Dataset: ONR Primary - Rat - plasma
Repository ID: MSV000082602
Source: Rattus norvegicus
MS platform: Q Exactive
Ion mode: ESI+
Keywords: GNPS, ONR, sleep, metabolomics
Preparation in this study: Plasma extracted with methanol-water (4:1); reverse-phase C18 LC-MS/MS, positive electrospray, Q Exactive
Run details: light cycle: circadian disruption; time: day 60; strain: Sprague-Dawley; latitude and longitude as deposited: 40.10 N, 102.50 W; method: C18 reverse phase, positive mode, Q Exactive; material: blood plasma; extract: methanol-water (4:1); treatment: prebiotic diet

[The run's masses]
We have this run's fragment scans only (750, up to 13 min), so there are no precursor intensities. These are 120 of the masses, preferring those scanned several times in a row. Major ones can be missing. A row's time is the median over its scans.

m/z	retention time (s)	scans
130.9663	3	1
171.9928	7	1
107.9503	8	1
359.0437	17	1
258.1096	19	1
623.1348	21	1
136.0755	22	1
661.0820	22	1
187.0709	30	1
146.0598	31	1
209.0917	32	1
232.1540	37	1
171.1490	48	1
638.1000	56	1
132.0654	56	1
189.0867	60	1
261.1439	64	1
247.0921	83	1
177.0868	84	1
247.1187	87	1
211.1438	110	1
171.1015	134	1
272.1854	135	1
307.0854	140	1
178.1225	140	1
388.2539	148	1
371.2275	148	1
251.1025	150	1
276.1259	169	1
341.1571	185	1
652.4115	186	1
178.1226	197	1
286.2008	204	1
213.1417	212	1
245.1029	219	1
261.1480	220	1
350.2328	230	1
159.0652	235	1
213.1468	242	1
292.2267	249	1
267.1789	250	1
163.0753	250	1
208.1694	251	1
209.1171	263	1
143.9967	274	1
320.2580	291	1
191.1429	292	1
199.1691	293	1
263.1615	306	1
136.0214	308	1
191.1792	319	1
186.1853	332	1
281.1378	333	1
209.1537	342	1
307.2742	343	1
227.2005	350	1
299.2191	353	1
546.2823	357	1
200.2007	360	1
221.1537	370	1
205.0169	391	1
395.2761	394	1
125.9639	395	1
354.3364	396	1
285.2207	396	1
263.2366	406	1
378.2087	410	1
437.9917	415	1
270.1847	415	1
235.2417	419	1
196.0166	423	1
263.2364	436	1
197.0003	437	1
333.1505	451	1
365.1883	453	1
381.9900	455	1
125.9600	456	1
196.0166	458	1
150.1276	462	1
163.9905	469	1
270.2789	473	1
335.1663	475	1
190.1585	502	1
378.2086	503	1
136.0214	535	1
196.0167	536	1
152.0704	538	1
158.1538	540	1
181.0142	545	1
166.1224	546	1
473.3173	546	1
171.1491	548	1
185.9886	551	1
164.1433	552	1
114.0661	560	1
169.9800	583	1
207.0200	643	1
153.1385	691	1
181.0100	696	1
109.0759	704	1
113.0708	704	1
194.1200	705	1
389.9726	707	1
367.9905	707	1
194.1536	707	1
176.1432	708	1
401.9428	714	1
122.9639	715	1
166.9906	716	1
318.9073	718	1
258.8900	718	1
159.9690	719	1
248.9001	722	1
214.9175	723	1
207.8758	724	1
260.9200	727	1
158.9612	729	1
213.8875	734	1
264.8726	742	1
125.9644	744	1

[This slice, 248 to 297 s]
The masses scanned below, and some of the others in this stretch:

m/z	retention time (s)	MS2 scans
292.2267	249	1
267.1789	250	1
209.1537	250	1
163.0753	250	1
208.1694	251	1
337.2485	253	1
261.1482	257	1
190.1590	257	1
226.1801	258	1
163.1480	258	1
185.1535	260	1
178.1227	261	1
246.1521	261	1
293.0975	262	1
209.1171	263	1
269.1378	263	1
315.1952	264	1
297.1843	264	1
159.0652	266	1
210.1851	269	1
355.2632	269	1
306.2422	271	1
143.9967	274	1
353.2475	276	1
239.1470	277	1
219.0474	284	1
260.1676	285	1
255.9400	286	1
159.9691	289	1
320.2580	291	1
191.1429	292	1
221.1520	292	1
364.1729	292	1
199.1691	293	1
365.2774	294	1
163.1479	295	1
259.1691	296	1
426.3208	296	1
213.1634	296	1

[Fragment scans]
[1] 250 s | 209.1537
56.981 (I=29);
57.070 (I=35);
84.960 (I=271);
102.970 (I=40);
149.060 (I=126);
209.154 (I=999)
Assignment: Tentative composition C13H21O2+. Another ion of the same compound would help confirm this.

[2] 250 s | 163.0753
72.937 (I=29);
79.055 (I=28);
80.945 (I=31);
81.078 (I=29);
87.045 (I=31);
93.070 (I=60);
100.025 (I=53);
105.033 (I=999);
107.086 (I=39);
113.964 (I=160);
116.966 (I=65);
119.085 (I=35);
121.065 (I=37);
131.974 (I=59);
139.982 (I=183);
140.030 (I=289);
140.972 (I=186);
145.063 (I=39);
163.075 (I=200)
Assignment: The ion is C10H11O2+. Confidence 0.94.
Chance of each structure:
- 5% 3-hydroxypropyl benzoate, O=C(OCCCO)c1ccccc1 as [M+H-H2O]+
- 5% Benzoylacetone, CC(=O)CC(=O)c1ccccc1 as [M+H]+
- 4% Allyl benzoate, C=CCOC(=O)c1ccccc1 as [M+H]+
- 86% other
Annotated peaks:
- 93.070 C7H9+
- 105.033 C7H5O+
- 163.075 precursor

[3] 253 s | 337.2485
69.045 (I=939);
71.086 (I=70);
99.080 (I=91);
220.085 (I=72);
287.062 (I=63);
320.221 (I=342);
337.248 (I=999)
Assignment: Tentative composition C19H33N2O3+. Confidence 0.68.
Annotated peaks:
- 69.045 C3H5N2+
- 71.086 C5H11+
- 99.080 C6H11O+
- 320.221 C19H30NO3+
- 337.248 precursor

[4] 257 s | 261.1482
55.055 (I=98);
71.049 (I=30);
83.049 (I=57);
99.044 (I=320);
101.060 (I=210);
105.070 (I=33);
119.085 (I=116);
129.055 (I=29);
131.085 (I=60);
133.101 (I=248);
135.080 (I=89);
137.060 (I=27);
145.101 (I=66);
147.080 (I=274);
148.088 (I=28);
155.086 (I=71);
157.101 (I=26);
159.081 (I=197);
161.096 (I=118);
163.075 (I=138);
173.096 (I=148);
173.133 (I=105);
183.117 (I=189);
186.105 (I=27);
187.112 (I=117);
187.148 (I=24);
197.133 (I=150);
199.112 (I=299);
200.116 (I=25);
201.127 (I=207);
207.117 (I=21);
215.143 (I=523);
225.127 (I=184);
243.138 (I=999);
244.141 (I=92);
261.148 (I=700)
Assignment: C16H21O3+; most likely C16H20O3 as [M+H]+. No structure assigned. Confidence 0.81.
Chance of each structure:
- 7% CC(O)C=CC1C=CC(=O)C1=CCCCCCC(=O)O as [M+H-H2O]+
- 5% CC=CCC1C=CC(=O)C1=CCC1CCCC(=O)O1 as [M+H]+
- 88% other
Annotated peaks:
- 55.055 C4H7+
- 83.049 C5H7O+
- 99.044 C5H7O2+
- 101.060 C5H9O2+
- 119.085 C9H11+
- 131.085 C10H11+
- 133.101 C10H13+
- 135.080 C9H11O+
- 145.101 C11H13+
- 147.080 C10H11O+
- 155.086 C12H11+
- 159.081 C11H11O+
- 161.096 C11H13O+
- 163.075 C10H11O2+
- 173.096 C12H13O+
- 173.133 C13H17+
- 183.117 C14H15+
- 187.112 C13H15O+
- 197.133 C15H17+
- 199.112 C14H15O+
- 201.127 C14H17O+
- 215.143 C15H19O+
- 225.127 C16H17O+
- 243.138 C16H19O2+
- 261.148 precursor

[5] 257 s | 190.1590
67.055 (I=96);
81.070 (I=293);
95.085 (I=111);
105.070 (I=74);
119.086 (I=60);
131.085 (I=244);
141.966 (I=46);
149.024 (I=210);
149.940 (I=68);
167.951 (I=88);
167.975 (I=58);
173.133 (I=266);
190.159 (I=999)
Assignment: The ion is C13H20N+. Confidence 0.99.
Annotated peaks:
- 67.055 C5H7+
- 81.070 C6H9+
- 95.085 C7H11+
- 105.070 C8H9+
- 119.086 C9H11+
- 131.085 C10H11+
- 173.133 C13H17+
- 190.159 precursor

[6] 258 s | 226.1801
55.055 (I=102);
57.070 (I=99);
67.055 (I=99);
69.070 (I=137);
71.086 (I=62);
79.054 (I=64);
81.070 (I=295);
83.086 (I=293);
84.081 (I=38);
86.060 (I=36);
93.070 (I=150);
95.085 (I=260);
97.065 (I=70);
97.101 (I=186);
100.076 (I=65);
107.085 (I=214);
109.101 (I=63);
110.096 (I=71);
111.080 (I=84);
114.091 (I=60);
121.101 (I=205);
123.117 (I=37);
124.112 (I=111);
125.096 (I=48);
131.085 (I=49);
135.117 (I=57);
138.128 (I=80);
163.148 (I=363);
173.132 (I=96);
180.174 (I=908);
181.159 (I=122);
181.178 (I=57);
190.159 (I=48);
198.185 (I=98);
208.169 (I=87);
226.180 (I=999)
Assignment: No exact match. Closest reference: FA 13:1;O2 ([M+H-H2O]+ 227.1642), shifted by -0.9840 (+HN -O). Ion formula C13H24NO2+. Most simply O replaced by NH (such as acid to amide), position undetermined. The scaffold is a hypothesis.
Annotated peaks:
- 55.055 C4H7+
- 57.070 C4H9+
- 67.055 C5H7+
- 69.070 C5H9+
- 71.086 C5H11+
- 79.054 C6H7+
- 81.070 C6H9+
- 83.086 C6H11+
- 84.081 C5H10N+
- 93.070 C7H9+
- 95.085 C7H11+
- 97.065 C6H9O+
- 97.101 C7H13+
- 100.076 C5H10NO+
- 107.085 C8H11+
- 109.101 C8H13+
- 110.096 C7H12N+
- 111.080 C7H11O+
- 114.091 C6H12NO+
- 121.101 C9H13+
- 123.117 C9H15+
- 124.112 C8H14N+
- 125.096 C8H13O+
- 135.117 C10H15+
- 138.128 C9H16N+
- 163.148 C12H19+
- 180.174 C12H22N+
- 181.159 C12H21O+
- 226.180 precursor

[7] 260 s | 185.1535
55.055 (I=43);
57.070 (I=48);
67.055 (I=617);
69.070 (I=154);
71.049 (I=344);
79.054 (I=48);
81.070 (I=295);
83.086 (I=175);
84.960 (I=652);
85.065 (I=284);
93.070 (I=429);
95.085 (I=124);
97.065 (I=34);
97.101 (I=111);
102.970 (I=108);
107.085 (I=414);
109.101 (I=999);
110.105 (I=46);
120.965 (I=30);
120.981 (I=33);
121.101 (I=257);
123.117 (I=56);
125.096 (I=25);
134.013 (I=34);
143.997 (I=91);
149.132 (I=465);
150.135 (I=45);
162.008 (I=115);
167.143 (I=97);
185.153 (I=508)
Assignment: The ion is C11H21O2+. Confidence 1.00.
Chance of each structure:
- 11% undecane-2,10-dione, CC(=O)CCCCCCCC(C)=O as [M+H]+
- 4% 4,6-dihydroxy-9-methyldecan-2-one, CC(=O)CC(O)CC(O)CCC(C)C as [M+H-H2O]+
- 85% other
Annotated peaks:
- 55.055 C4H7+
- 57.070 C4H9+
- 67.055 C5H7+
- 69.070 C5H9+
- 71.049 C4H7O+
- 79.054 C6H7+
- 81.070 C6H9+
- 83.086 C6H11+
- 85.065 C5H9O+
- 93.070 C7H9+
- 95.085 C7H11+
- 97.101 C7H13+
- 107.085 C8H11+
- 109.101 C8H13+
- 121.101 C9H13+
- 123.117 C9H15+
- 149.132 C11H17+
- 167.143 C11H19O+
- 185.153 precursor

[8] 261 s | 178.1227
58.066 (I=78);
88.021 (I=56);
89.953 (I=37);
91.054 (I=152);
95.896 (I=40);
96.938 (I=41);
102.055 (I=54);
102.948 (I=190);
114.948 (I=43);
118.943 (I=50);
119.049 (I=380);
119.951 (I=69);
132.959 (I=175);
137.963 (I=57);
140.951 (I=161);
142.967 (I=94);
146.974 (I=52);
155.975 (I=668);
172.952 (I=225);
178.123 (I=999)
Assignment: The ion is C11H16NO+. A better scan would help confirm this.

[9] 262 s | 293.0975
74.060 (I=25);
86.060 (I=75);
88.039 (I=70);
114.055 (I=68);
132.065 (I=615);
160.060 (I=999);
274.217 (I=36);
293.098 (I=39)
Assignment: C10H16N2O8, seen as [M+H]+. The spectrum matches EDTA, C(C(=O)O)N(CCN(CC(=O)O)CC(=O)O)CC(=O)O (MSI level 2).
Annotated peaks:
- 74.060 C3H8NO+
- 86.060 C4H8NO+
- 88.039 C3H6NO2+
- 114.055 C5H8NO2+
- 132.065 C5H10NO3+
- 160.060 C6H10NO4+
- 293.098 precursor

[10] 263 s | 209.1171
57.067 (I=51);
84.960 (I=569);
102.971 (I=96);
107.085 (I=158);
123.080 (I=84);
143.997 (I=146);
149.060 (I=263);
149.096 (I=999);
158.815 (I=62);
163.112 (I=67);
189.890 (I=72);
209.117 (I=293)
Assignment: The ion is C12H17O3+. Confidence 0.99.
Annotated peaks:
- 107.085 C8H11+
- 123.080 C8H11O+
- 149.060 C9H9O2+
- 149.096 C10H13O+
- 163.112 C11H15O+
- 209.117 precursor

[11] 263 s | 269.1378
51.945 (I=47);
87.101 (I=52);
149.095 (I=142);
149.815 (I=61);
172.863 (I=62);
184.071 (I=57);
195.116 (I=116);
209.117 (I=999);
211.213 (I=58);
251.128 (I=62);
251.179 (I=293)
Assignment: C14H21O5+; most likely C14H20O5 as [M+H]+. No structure assigned. A better scan would help confirm this. Confidence 0.88.
Chance of each structure for C14H20O5 [M+H]+:
- 40% 3,4-dimethyl-5-carboxyethyl-2-furanpentanoic acid, Cc1c(CCCCC(=O)O)oc(CCC(=O)O)c1C
- 19% CCCCCc1oc(CCC(=O)O)c(C(=O)O)c1C
- 3% 2-[3-(carboxymethyl)-5-hydroxy-1-adamantyl]acetic acid, O=C(O)CC12CC3CC(O)(C1)CC(CC(=O)O)(C3)C2
- 3% CC1CCC2CC(=O)OC3OC4(C)CCC1C23OO4
- 35% other
Annotated peaks:
- 149.095 C10H13O+
- 209.117 C12H17O3+
- 251.128 C14H19O4+

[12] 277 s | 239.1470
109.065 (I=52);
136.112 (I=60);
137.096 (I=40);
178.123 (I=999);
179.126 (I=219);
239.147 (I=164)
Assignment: C13H20NO3+; most likely C13H19NO3 as [M+H]+. No structure assigned. What was isolated is the M+1 isotope of that ion. Confidence 0.82.

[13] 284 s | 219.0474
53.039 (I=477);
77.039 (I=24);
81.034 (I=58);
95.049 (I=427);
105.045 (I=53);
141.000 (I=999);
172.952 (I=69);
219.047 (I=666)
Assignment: [M+H]+ of C12H10O2S, probably Diphenylsulfone, O=S(=O)(c1ccccc1)c1ccccc1. Confidence 0.89.
Chance of each structure for C12H10O2S [M+H]+:
- 89% Diphenylsulfone, O=S(=O)(c1ccccc1)c1ccccc1
- 11% other
Annotated peaks:
- 53.039 C4H5+
- 81.034 C5H5O+
- 95.049 C6H7O+
- 141.000 C6H5O2S+
- 219.047 precursor

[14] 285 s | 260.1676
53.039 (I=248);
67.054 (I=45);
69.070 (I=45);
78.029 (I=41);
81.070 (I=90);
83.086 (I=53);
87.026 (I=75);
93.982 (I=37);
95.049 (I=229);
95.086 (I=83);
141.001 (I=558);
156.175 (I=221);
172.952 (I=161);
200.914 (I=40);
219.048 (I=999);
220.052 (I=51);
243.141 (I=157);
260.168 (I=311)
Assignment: Tentative composition C13H26NO2S+.

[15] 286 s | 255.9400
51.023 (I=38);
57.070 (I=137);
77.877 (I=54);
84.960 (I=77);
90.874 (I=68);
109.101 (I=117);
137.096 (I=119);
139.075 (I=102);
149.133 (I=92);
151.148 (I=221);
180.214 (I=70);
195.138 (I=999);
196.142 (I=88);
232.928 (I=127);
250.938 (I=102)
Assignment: No confident match or formula.

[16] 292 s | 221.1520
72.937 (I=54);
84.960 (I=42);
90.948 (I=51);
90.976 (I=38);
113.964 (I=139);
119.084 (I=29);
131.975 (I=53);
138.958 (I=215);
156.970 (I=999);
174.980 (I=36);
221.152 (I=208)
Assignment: The ion is C12H22NaO2+. Another ion of the same compound would help confirm this. Some main peaks are unassigned, so the spectrum may be mixed.

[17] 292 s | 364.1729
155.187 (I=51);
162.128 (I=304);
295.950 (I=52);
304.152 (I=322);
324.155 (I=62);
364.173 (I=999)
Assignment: Tentative composition C17H27NNaO6+. Confidence 0.59.
Annotated peaks:
- 162.128 C11H16N+
- 304.152 C15H23NNaO4+
- 364.173 precursor

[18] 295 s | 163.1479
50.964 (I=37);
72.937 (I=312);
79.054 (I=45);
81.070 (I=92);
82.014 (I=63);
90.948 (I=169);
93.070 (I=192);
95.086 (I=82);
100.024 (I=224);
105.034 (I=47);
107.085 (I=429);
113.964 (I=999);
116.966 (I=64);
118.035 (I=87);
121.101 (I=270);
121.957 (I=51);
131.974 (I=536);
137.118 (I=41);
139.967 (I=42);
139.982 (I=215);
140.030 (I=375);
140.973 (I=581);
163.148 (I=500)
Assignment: The ion is C12H19+. Some main peaks are unassigned, so the spectrum may be mixed.

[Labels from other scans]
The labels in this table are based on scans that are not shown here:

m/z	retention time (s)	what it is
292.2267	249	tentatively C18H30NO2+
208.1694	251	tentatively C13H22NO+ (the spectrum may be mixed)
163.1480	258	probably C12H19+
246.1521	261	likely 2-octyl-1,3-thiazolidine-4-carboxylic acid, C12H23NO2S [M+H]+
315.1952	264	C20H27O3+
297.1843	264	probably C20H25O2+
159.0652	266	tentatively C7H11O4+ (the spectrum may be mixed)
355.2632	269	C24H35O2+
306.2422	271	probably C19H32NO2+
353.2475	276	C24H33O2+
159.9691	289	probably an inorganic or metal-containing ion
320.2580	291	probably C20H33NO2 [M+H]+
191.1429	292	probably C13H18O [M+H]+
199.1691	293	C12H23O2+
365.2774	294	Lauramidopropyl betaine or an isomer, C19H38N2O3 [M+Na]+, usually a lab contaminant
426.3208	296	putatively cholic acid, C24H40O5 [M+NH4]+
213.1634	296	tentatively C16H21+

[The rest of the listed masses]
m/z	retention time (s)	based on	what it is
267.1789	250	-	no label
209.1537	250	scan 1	tentatively C13H21O2+
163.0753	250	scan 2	C10H11O2+
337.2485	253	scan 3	tentatively C19H33N2O3+
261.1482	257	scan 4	probably C16H20O3 [M+H]+
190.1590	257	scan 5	C13H20N+
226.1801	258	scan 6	C13H24NO2+
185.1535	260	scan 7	C11H21O2+
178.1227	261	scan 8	probably C11H16NO+
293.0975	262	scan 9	putatively EDTA, C10H16N2O8 [M+H]+, usually a lab contaminant
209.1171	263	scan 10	C12H17O3+
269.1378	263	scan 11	probably C14H20O5 [M+H]+
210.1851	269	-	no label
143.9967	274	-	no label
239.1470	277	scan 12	perhaps an isotope peak of C13H20NO3+
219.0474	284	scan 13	likely Diphenylsulfone, C12H10O2S [M+H]+, usually a lab contaminant
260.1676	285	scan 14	tentatively C13H26NO2S+
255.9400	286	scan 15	no label
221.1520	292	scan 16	probably C12H22NaO2+ (the spectrum may be mixed)
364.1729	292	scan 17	tentatively C17H27NNaO6+
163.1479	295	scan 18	probably C12H19+ (the spectrum may be mixed)
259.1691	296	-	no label